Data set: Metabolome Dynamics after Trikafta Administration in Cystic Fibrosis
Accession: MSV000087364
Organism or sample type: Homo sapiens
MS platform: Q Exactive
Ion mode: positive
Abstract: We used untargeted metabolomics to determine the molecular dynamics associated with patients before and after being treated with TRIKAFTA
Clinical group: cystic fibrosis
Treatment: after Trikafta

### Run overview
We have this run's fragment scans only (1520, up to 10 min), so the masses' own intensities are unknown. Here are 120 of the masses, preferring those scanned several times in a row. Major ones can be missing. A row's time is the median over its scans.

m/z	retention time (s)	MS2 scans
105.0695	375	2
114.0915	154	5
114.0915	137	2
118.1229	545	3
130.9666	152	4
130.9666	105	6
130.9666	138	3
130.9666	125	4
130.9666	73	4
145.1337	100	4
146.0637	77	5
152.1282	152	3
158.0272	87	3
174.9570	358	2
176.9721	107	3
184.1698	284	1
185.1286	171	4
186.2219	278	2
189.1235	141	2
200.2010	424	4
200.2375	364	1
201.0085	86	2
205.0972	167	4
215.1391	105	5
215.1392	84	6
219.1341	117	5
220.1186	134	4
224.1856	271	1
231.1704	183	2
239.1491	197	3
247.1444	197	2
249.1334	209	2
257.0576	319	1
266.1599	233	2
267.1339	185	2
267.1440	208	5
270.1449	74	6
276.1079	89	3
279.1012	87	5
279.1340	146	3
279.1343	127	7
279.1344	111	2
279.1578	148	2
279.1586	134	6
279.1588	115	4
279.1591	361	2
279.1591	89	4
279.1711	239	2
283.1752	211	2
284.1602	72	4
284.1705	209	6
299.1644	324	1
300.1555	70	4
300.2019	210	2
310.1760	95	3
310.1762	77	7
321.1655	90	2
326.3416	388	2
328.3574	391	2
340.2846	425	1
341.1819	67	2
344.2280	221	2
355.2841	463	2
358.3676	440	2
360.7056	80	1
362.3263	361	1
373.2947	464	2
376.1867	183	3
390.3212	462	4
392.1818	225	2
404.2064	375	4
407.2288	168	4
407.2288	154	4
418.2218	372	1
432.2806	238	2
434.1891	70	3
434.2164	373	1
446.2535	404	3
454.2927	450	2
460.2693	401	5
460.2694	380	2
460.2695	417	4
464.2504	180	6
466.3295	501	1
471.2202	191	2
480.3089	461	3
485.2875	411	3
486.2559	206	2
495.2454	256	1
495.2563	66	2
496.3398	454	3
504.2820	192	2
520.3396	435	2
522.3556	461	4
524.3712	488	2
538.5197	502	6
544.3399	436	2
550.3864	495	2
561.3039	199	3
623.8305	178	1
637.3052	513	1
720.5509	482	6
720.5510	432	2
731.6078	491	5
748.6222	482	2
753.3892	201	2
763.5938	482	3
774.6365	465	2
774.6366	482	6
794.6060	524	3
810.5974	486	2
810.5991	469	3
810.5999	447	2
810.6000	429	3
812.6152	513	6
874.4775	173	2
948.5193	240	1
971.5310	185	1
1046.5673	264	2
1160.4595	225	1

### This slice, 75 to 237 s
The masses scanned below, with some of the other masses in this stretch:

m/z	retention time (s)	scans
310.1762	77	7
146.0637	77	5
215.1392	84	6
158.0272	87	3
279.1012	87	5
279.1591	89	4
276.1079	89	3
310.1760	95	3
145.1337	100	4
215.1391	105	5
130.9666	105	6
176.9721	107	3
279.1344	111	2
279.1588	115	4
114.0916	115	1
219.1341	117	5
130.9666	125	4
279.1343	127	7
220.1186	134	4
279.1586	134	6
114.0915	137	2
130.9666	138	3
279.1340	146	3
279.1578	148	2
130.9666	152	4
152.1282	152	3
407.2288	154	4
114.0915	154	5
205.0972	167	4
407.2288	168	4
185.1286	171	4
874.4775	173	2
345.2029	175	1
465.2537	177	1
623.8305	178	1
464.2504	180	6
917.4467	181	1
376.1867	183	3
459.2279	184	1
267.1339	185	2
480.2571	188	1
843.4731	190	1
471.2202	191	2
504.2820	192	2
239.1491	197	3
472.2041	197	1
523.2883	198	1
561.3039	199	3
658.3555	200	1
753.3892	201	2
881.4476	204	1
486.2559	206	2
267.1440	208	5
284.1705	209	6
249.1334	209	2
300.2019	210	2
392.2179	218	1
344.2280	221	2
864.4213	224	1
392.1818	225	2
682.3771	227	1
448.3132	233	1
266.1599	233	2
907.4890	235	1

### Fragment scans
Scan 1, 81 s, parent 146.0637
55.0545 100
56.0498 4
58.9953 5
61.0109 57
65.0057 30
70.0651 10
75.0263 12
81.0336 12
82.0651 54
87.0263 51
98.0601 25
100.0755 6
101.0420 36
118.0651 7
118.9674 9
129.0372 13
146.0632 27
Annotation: Tentatively 5-methylsulfinylpentyl nitrile, C[S+]([O-])CCCCC#N (C6H11NOS, [M+H]+). Confidence 0.66.
Possible structures for C6H11NOS [M+H]+ (probability):
  5-methylsulfinylpentyl nitrile, C[S+]([O-])CCCCC#N 66%
  none of these 34%
Peak assignments:
  146.0632 C6H12NOS+ precursor
  129.0372 C6H9OS+ loss of NH3
  101.0420 C5H9S+ loss of CH3NO
  100.0755 C5H10NO+ loss of CH2S
  98.0601 C5H8NO+ loss of CH4S
  87.0263 C4H7S+ loss of C2H5NO
  82.0651 C5H8N+ loss of CH4OS
  81.0336 C5H5O+
  75.0263 C3H7S+ loss of C3H5NO
  70.0651 C4H8N+ loss of C2H4OS
  65.0057 CH5OS+ loss of C5H7N
  61.0109 C2H5S+ loss of C4H7NO
  58.9953 C2H3S+ loss of C4H9NO
  56.0498 C3H6N+ loss of C3H6OS
  55.0545 C4H7+ loss of C2H5NOS

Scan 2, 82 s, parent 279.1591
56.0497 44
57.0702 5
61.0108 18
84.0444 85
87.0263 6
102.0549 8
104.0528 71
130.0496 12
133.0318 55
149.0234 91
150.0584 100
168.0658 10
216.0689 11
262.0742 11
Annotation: C16H23O4+; most likely C16H22O4 as [M+H]+. No structure assigned. Much of the strong signal is not assigned to this ion.

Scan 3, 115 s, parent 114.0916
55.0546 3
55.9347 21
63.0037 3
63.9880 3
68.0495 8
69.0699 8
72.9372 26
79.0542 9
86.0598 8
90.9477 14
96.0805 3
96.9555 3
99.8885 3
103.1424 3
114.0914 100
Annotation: C6H12NO+; most likely C6H11NO as [M+H]+. No structure assigned.

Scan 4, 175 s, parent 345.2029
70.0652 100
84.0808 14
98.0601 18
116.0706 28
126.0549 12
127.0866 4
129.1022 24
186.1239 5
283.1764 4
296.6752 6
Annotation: By mass alone: 129.1022 C6H13N2O+, 126.0549 C6H8NO2+, 116.0706 C5H10NO2+, 98.0601 C5H8NO+, 84.0808 C5H10N+, 70.0652 C4H8N+. Tentative formulas, best first: C17H33N2OS2+, score 0.23; C17H25N6O2+, score 0.09.

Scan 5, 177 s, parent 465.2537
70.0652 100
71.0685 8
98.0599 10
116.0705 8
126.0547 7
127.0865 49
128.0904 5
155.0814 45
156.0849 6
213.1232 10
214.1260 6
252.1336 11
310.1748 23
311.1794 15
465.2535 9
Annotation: Tentatively NCC(=O)N1CCCC1C(=O)N1CCCC1C(=O)N1CCCC1C(=O)N1CCCC1C(=O)O or a related isomer (C22H33N5O6, [M+H]+). Confidence 0.67. Likely class: Polypeptides. What was isolated is the M+1 isotope of that ion.

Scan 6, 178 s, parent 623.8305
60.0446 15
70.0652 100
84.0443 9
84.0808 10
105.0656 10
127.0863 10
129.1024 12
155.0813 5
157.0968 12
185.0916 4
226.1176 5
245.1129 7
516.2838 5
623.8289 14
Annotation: By mass alone: 157.0968 C7H13N2O2+, 129.1024 C6H13N2O+, 127.0863 C6H11N2O+, 105.0656 C3H9N2O2+, 84.0808 C5H10N+, 84.0443 C4H6NO+, 70.0652 C4H8N+, 60.0446 C2H6NO+.

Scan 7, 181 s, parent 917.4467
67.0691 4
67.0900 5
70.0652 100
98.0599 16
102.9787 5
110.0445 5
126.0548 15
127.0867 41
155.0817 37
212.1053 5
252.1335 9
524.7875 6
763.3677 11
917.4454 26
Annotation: C40H61N12O13+; most likely C40H60N12O13 as [M+H]+. No structure assigned. Confidence 0.84. Likely class: Polypeptides.
Peak assignments:
  917.4454 C40H61N12O13+ precursor
  252.1335 C12H18N3O3+
  155.0817 C7H11N2O2+
  127.0867 C6H11N2O+
  126.0548 C6H8NO2+
  110.0445 C2H8NO4+
  98.0599 C5H8NO+
  70.0652 C4H8N+

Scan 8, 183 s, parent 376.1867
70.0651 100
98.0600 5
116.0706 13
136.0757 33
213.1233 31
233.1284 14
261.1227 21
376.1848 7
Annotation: Likely Tyr-Pro-Pro, NC(Cc1ccc(O)cc1)C(=O)N1CCCC1C(=O)N1CCCC1C(=O)O or a close isomer (C19H25N3O5, [M+H]+). Confidence 0.75. Likely class: Polypeptides.
Peak assignments:
  376.1848 C19H26N3O5+ precursor
  261.1227 C14H17N2O3+
  233.1284 C13H17N2O2+
  213.1233 C10H17N2O3+
  136.0757 C8H10NO+
  116.0706 C5H10NO2+
  98.0600 C5H8NO+
  70.0651 C4H8N+

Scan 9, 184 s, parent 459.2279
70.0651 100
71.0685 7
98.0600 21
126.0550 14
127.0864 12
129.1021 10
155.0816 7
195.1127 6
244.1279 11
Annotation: By mass alone: 155.0816 C7H11N2O2+, 129.1021 C6H13N2O+, 127.0864 C6H11N2O+, 126.0550 C6H8NO2+, 98.0600 C5H8NO+, 70.0651 C4H8N+.

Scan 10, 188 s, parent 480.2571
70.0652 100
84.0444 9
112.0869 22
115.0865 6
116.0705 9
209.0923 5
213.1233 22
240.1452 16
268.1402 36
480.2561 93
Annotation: By mass alone: 116.0705 C5H10NO2+, 115.0865 C5H11N2O+, 112.0869 C5H10N3+, 84.0444 C4H6NO+, 70.0652 C4H8N+.

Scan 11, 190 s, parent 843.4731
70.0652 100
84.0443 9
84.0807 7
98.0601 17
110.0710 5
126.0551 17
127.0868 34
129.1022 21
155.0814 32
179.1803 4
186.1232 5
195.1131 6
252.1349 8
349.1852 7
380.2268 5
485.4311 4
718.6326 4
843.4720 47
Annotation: By mass alone: 155.0814 C7H11N2O2+, 129.1022 C6H13N2O+, 127.0868 C6H11N2O+, 126.0551 C6H8NO2+, 98.0601 C5H8NO+, 84.0807 C5H10N+, 84.0443 C4H6NO+, 70.0652 C4H8N+.

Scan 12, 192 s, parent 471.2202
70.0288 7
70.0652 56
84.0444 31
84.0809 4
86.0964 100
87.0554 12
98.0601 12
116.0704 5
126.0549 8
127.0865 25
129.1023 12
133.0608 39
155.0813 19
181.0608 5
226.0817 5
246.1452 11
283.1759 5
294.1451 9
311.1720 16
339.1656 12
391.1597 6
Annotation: C19H31N6O8+; most likely C19H30N6O8 as [M+H]+. No structure assigned. This scan alone may not settle the call. Confidence 0.88.
Possible structures for C19H30N6O8 [M+H]+ (probability):
  CC(C)CC(NC(=O)C(CC(N)=O)NC(=O)C1CCC(=O)N1)C(=O)NC(CC(N)=O)C(=O)O (in silico) 16%
  none of these 84%
Peak assignments:
  339.1656 C15H23N4O5+
  311.1720 C14H23N4O4+
  294.1451 C14H20N3O4+
  246.1452 C10H20N3O4+
  226.0817 C9H12N3O4+
  181.0608 C8H9N2O3+
  155.0813 C7H11N2O2+
  133.0608 C4H9N2O3+
  129.1023 C6H13N2O+
  127.0865 C6H11N2O+
  126.0549 C6H8NO2+
  116.0704 C5H10NO2+
  98.0601 C5H8NO+
  87.0554 C3H7N2O+
  86.0964 C5H12N+
  84.0809 C5H10N+
  84.0444 C4H6NO+
  70.0652 C4H8N+
  70.0288 C3H4NO+

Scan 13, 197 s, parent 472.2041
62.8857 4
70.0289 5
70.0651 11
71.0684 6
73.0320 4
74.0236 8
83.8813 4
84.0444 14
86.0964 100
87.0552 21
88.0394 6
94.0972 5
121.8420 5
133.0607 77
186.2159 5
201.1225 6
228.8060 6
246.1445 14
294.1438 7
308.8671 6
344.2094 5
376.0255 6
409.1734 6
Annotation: Best ion formula, uncertain: C19H30N5O9+. Confidence 0.61.
Possible structures for C19H29N5O9 [M+H]+ (probability):
  CC(C)CC(NC(=O)C(CC(=O)O)NC(=O)C1CCC(=O)N1)C(=O)NC(CC(N)=O)C(=O)O (in silico) 15%
  none of these 85%
Peak assignments:
  294.1438 C14H20N3O4+
  246.1445 C10H20N3O4+
  201.1225 C9H17N2O3+
  133.0607 C4H9N2O3+
  88.0394 C3H6NO2+
  87.0552 C3H7N2O+
  86.0964 C5H12N+
  84.0444 C4H6NO+
  74.0236 C2H4NO2+
  70.0651 C4H8N+
  70.0289 C3H4NO+

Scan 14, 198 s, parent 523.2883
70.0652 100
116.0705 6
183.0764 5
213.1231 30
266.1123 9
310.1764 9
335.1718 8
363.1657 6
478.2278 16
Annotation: By mass alone: 116.0705 C5H10NO2+, 70.0652 C4H8N+.

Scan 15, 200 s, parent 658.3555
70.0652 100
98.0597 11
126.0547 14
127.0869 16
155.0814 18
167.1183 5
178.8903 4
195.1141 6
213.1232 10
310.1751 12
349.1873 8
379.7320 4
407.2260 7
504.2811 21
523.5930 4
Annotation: C32H48N7O8+; most likely C32H47N7O8 as [M+H]+. No structure assigned. Confidence 0.87. Likely class: Polypeptides.
Possible structures for C32H47N7O8 [M+H]+ (probability):
  NCC(=O)N1CCCC1C(=O)N1CCCC1C(=O)N1CCCC1C(=O)N1CCCC1C(=O)N1CCCC1C(=O)N1CCCC1C(=O)O (in silico) 20%
  none of these 80%
Peak assignments:
  504.2811 C25H38N5O6+
  349.1873 C17H25N4O4+
  213.1232 C10H17N2O3+
  167.1183 C9H15N2O+
  155.0814 C7H11N2O2+
  127.0869 C6H11N2O+
  126.0547 C6H8NO2+
  98.0597 C5H8NO+
  70.0652 C4H8N+

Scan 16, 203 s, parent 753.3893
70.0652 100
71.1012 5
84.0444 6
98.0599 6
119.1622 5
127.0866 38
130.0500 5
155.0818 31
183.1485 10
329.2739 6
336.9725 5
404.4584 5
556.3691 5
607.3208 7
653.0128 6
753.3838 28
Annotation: C32H53N10O11+; most likely C32H52N10O11 as [M+H]+. No structure assigned. Confidence 0.77.
Possible structures for C32H52N10O11 [M+H]+ (probability):
  CC(C)CC(NC(=O)C1CCCN1C(=O)C1CCCN1C(=O)CN)C(=O)NCC(=O)NCC(=O)NC(CCC(N)=O)C(=O)NC(CCC(N)=O)C(=O)O (in silico) 9%
  CCC(C)C(NC(=O)C1CCCN1C(=O)C1CCCN1C(=O)CN)C(=O)NCC(=O)NCC(=O)NC(CCC(N)=O)C(=O)NC(CCC(N)=O)C(=O)O (in silico) 6%
  none of these 85%
Peak assignments:
  753.3838 C32H53N10O11+ precursor
  183.1485 C10H19N2O+
  155.0818 C7H11N2O2+
  130.0500 C5H8NO3+
  127.0866 C6H11N2O+
  98.0599 C5H8NO+
  84.0444 C4H6NO+
  70.0652 C4H8N+

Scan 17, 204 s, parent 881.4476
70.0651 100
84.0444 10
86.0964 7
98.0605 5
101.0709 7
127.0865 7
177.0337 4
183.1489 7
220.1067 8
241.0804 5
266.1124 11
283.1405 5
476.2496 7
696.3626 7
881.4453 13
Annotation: By mass alone: 127.0865 C6H11N2O+, 101.0709 C4H9N2O+, 86.0964 C5H12N+, 84.0444 C4H6NO+, 70.0651 C4H8N+.

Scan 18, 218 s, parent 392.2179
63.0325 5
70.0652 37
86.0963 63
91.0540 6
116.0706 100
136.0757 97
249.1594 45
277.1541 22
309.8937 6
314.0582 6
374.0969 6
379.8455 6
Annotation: Tentatively Tyr-Ile-Pro, CCC(C)C(NC(=O)C(N)Cc1ccc(O)cc1)C(=O)N1CCCC1C(=O)O or a related isomer (C20H29N3O5, [M+H]+). Confidence 0.53. Likely class: Carboxylic acids and derivatives.
Possible structures for C20H29N3O5 [M+H]+ (probability):
  Tyr-Ile-Pro, CCC(C)C(NC(=O)C(N)Cc1ccc(O)cc1)C(=O)N1CCCC1C(=O)O 25%
  Tyr-Leu-Pro, CC(C)CC(NC(=O)C(N)Cc1ccc(O)cc1)C(=O)N1CCCC1C(=O)O 5%
  Leu-Tyr-Pro, CC(C)CC(N)C(=O)NC(Cc1ccc(O)cc1)C(=O)N1CCCC1C(=O)O 3%
  Ile-Tyr-Pro, CCC(C)C(N)C(=O)NC(Cc1ccc(O)cc1)C(=O)N1CCCC1C(=O)O 3%
  none of these 64%
Peak assignments:
  277.1541 C15H21N2O3+
  249.1594 C14H21N2O2+
  136.0757 C8H10NO+
  116.0706 C5H10NO2+
  91.0540 C7H7+
  86.0963 C5H12N+
  70.0652 C4H8N+

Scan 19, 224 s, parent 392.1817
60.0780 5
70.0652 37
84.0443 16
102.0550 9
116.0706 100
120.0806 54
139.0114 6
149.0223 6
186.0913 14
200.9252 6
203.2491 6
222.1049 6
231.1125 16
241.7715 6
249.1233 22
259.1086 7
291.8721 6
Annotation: Likely Glu-Phe-Pro, NC(CCC(=O)O)C(=O)NC(Cc1ccccc1)C(=O)N1CCCC1C(=O)O or a close isomer (C19H25N3O6, [M+H]+). Confidence 0.74. Likely class: Carboxylic acids and derivatives.
Peak assignments:
  259.1086 C14H15N2O3+
  249.1233 C13H17N2O3+
  231.1125 C13H15N2O2+
  186.0913 C12H12NO+
  120.0806 C8H10N+
  116.0706 C5H10NO2+
  102.0550 C4H8NO2+
  84.0443 C4H6NO+
  70.0652 C4H8N+

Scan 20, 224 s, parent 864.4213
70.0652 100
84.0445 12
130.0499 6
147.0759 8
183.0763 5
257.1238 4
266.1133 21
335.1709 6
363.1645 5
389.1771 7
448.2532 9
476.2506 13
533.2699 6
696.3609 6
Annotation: Best ion formula, uncertain: C37H58N11O13+. Confidence 0.60.
Peak assignments:
  448.2532 C21H38NO9+
  266.1133 C12H16N3O4+
  183.0763 C8H11N2O3+
  147.0759 C5H11N2O3+
  130.0499 C5H8NO3+
  84.0445 C4H6NO+
  70.0652 C4H8N+

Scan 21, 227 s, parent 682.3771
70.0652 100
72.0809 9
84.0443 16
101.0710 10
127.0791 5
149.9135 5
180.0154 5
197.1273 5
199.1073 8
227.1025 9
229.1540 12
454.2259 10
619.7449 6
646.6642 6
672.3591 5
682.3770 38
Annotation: C31H52N7O10+; most likely C31H51N7O10 as [M+H]+. No structure assigned. Confidence 0.87.
Peak assignments:
  682.3770 C31H52N7O10+ precursor
  454.2259 C15H32N7O9+
  229.1540 C11H21N2O3+
  227.1025 C10H15N2O4+
  199.1073 C9H15N2O3+
  101.0710 C4H9N2O+
  84.0443 C4H6NO+
  72.0809 C4H10N+
  70.0652 C4H8N+

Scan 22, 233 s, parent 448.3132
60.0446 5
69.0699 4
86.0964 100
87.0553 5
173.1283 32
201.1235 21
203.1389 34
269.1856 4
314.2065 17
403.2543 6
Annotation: C20H42N5O6+; most likely C20H38N4O6 as [M+NH4]+. No structure assigned. Confidence 0.79.
Peak assignments:
  403.2543 C18H35N4O6+ loss of C2H7N
  314.2065 C15H28N3O4+
  269.1856 C14H25N2O3+
  203.1389 C9H19N2O3+
  201.1235 C9H17N2O3+
  173.1283 C8H17N2O2+
  87.0553 C3H7N2O+
  86.0964 C5H12N+
  69.0699 C5H9+
  60.0446 C2H6NO+

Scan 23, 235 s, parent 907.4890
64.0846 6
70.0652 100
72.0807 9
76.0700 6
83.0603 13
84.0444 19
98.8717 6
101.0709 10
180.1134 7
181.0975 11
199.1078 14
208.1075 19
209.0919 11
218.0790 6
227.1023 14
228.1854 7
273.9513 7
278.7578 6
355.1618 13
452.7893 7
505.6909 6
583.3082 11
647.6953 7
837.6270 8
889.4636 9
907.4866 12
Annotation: C41H67N10O13+; most likely C41H66N10O13 as [M+H]+. No structure assigned. Confidence 0.76.
Peak assignments:
  907.4866 C41H67N10O13+ precursor
  227.1023 C10H15N2O4+
  218.0790 C8H8N7O+
  209.0919 C10H13N2O3+
  208.1075 C10H14N3O2+
  199.1078 C9H15N2O3+
  181.0975 C9H13N2O2+
  180.1134 C9H14N3O+
  101.0709 C4H9N2O+
  84.0444 C4H6NO+
  83.0603 C4H7N2+
  72.0807 C4H10N+
  70.0652 C4H8N+

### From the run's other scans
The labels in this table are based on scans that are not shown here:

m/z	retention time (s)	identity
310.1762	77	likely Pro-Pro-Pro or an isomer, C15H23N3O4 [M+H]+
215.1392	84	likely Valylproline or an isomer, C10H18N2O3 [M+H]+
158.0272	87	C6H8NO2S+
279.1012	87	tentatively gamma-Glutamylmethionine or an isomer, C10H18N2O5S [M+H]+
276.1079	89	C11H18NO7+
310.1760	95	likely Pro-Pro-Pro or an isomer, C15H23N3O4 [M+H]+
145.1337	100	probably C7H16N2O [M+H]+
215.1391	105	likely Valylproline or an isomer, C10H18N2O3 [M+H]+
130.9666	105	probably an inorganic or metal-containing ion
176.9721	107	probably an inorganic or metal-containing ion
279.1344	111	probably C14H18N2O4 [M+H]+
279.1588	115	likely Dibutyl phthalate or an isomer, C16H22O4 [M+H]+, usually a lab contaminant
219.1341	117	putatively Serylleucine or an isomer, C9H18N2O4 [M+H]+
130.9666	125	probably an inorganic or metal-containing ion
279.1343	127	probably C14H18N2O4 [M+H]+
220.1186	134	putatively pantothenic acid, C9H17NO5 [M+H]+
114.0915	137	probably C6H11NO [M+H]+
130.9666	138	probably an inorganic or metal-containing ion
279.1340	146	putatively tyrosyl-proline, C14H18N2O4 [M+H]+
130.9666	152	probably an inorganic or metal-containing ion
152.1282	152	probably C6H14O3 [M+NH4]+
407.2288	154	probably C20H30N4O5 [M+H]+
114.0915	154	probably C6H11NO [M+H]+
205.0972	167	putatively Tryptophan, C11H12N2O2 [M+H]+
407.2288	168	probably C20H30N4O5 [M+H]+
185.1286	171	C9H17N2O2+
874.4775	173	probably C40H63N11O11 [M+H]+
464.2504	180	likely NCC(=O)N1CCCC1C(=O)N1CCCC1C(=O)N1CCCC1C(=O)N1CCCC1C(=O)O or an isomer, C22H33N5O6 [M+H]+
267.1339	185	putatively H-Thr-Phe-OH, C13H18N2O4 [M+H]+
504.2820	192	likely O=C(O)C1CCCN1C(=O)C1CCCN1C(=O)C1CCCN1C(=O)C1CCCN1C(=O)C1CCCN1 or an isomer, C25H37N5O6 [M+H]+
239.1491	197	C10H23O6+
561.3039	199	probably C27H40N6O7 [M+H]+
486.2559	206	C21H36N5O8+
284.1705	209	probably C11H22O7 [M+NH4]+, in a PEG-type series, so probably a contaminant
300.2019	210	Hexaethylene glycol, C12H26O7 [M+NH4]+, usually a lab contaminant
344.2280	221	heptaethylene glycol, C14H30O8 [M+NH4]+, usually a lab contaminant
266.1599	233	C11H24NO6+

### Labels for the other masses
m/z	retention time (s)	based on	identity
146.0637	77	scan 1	tentatively 5-methylsulfinylpentyl nitrile, C6H11NOS [M+H]+
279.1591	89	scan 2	probably C16H22O4 [M+H]+ (the spectrum may be mixed)
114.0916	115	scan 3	probably C6H11NO [M+H]+
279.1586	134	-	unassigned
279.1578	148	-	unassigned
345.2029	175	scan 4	unassigned
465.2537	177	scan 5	perhaps an isotope peak of C22H34N5O6+
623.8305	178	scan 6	unassigned
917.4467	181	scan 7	probably C40H60N12O13 [M+H]+
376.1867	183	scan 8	likely Tyr-Pro-Pro or an isomer, C19H25N3O5 [M+H]+
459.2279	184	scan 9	unassigned
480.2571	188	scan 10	unassigned
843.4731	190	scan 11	unassigned
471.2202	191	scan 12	probably C19H30N6O8 [M+H]+
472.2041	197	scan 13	tentatively C19H30N5O9+
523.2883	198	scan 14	unassigned
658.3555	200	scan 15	probably C32H47N7O8 [M+H]+
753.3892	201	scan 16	probably C32H52N10O11 [M+H]+
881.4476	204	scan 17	unassigned
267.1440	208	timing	probably [M+H]+ of the molecule that gives 284.1705 (C11H22O7), in a PEG-type series, so probably a contaminant
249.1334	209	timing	probably [M+H-H2O]+ of the molecule that gives 284.1705 (C11H22O7), in a PEG-type series, so probably a contaminant
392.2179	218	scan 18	tentatively Tyr-Ile-Pro or an isomer, C20H29N3O5 [M+H]+
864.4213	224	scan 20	tentatively C37H58N11O13+
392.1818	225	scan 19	likely Glu-Phe-Pro or an isomer, C19H25N3O6 [M+H]+
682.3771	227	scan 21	probably C31H51N7O10 [M+H]+
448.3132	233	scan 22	probably C20H38N4O6 [M+NH4]+
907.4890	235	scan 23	probably C41H66N10O13 [M+H]+

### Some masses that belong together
- At 209 s, 3 masses probably come from one molecule, C11H22O7, in a PEG-type series, so probably a contaminant: 284.1705 [M+NH4]+, 267.1440 [M+H]+ and 249.1334 [M+H-H2O]+.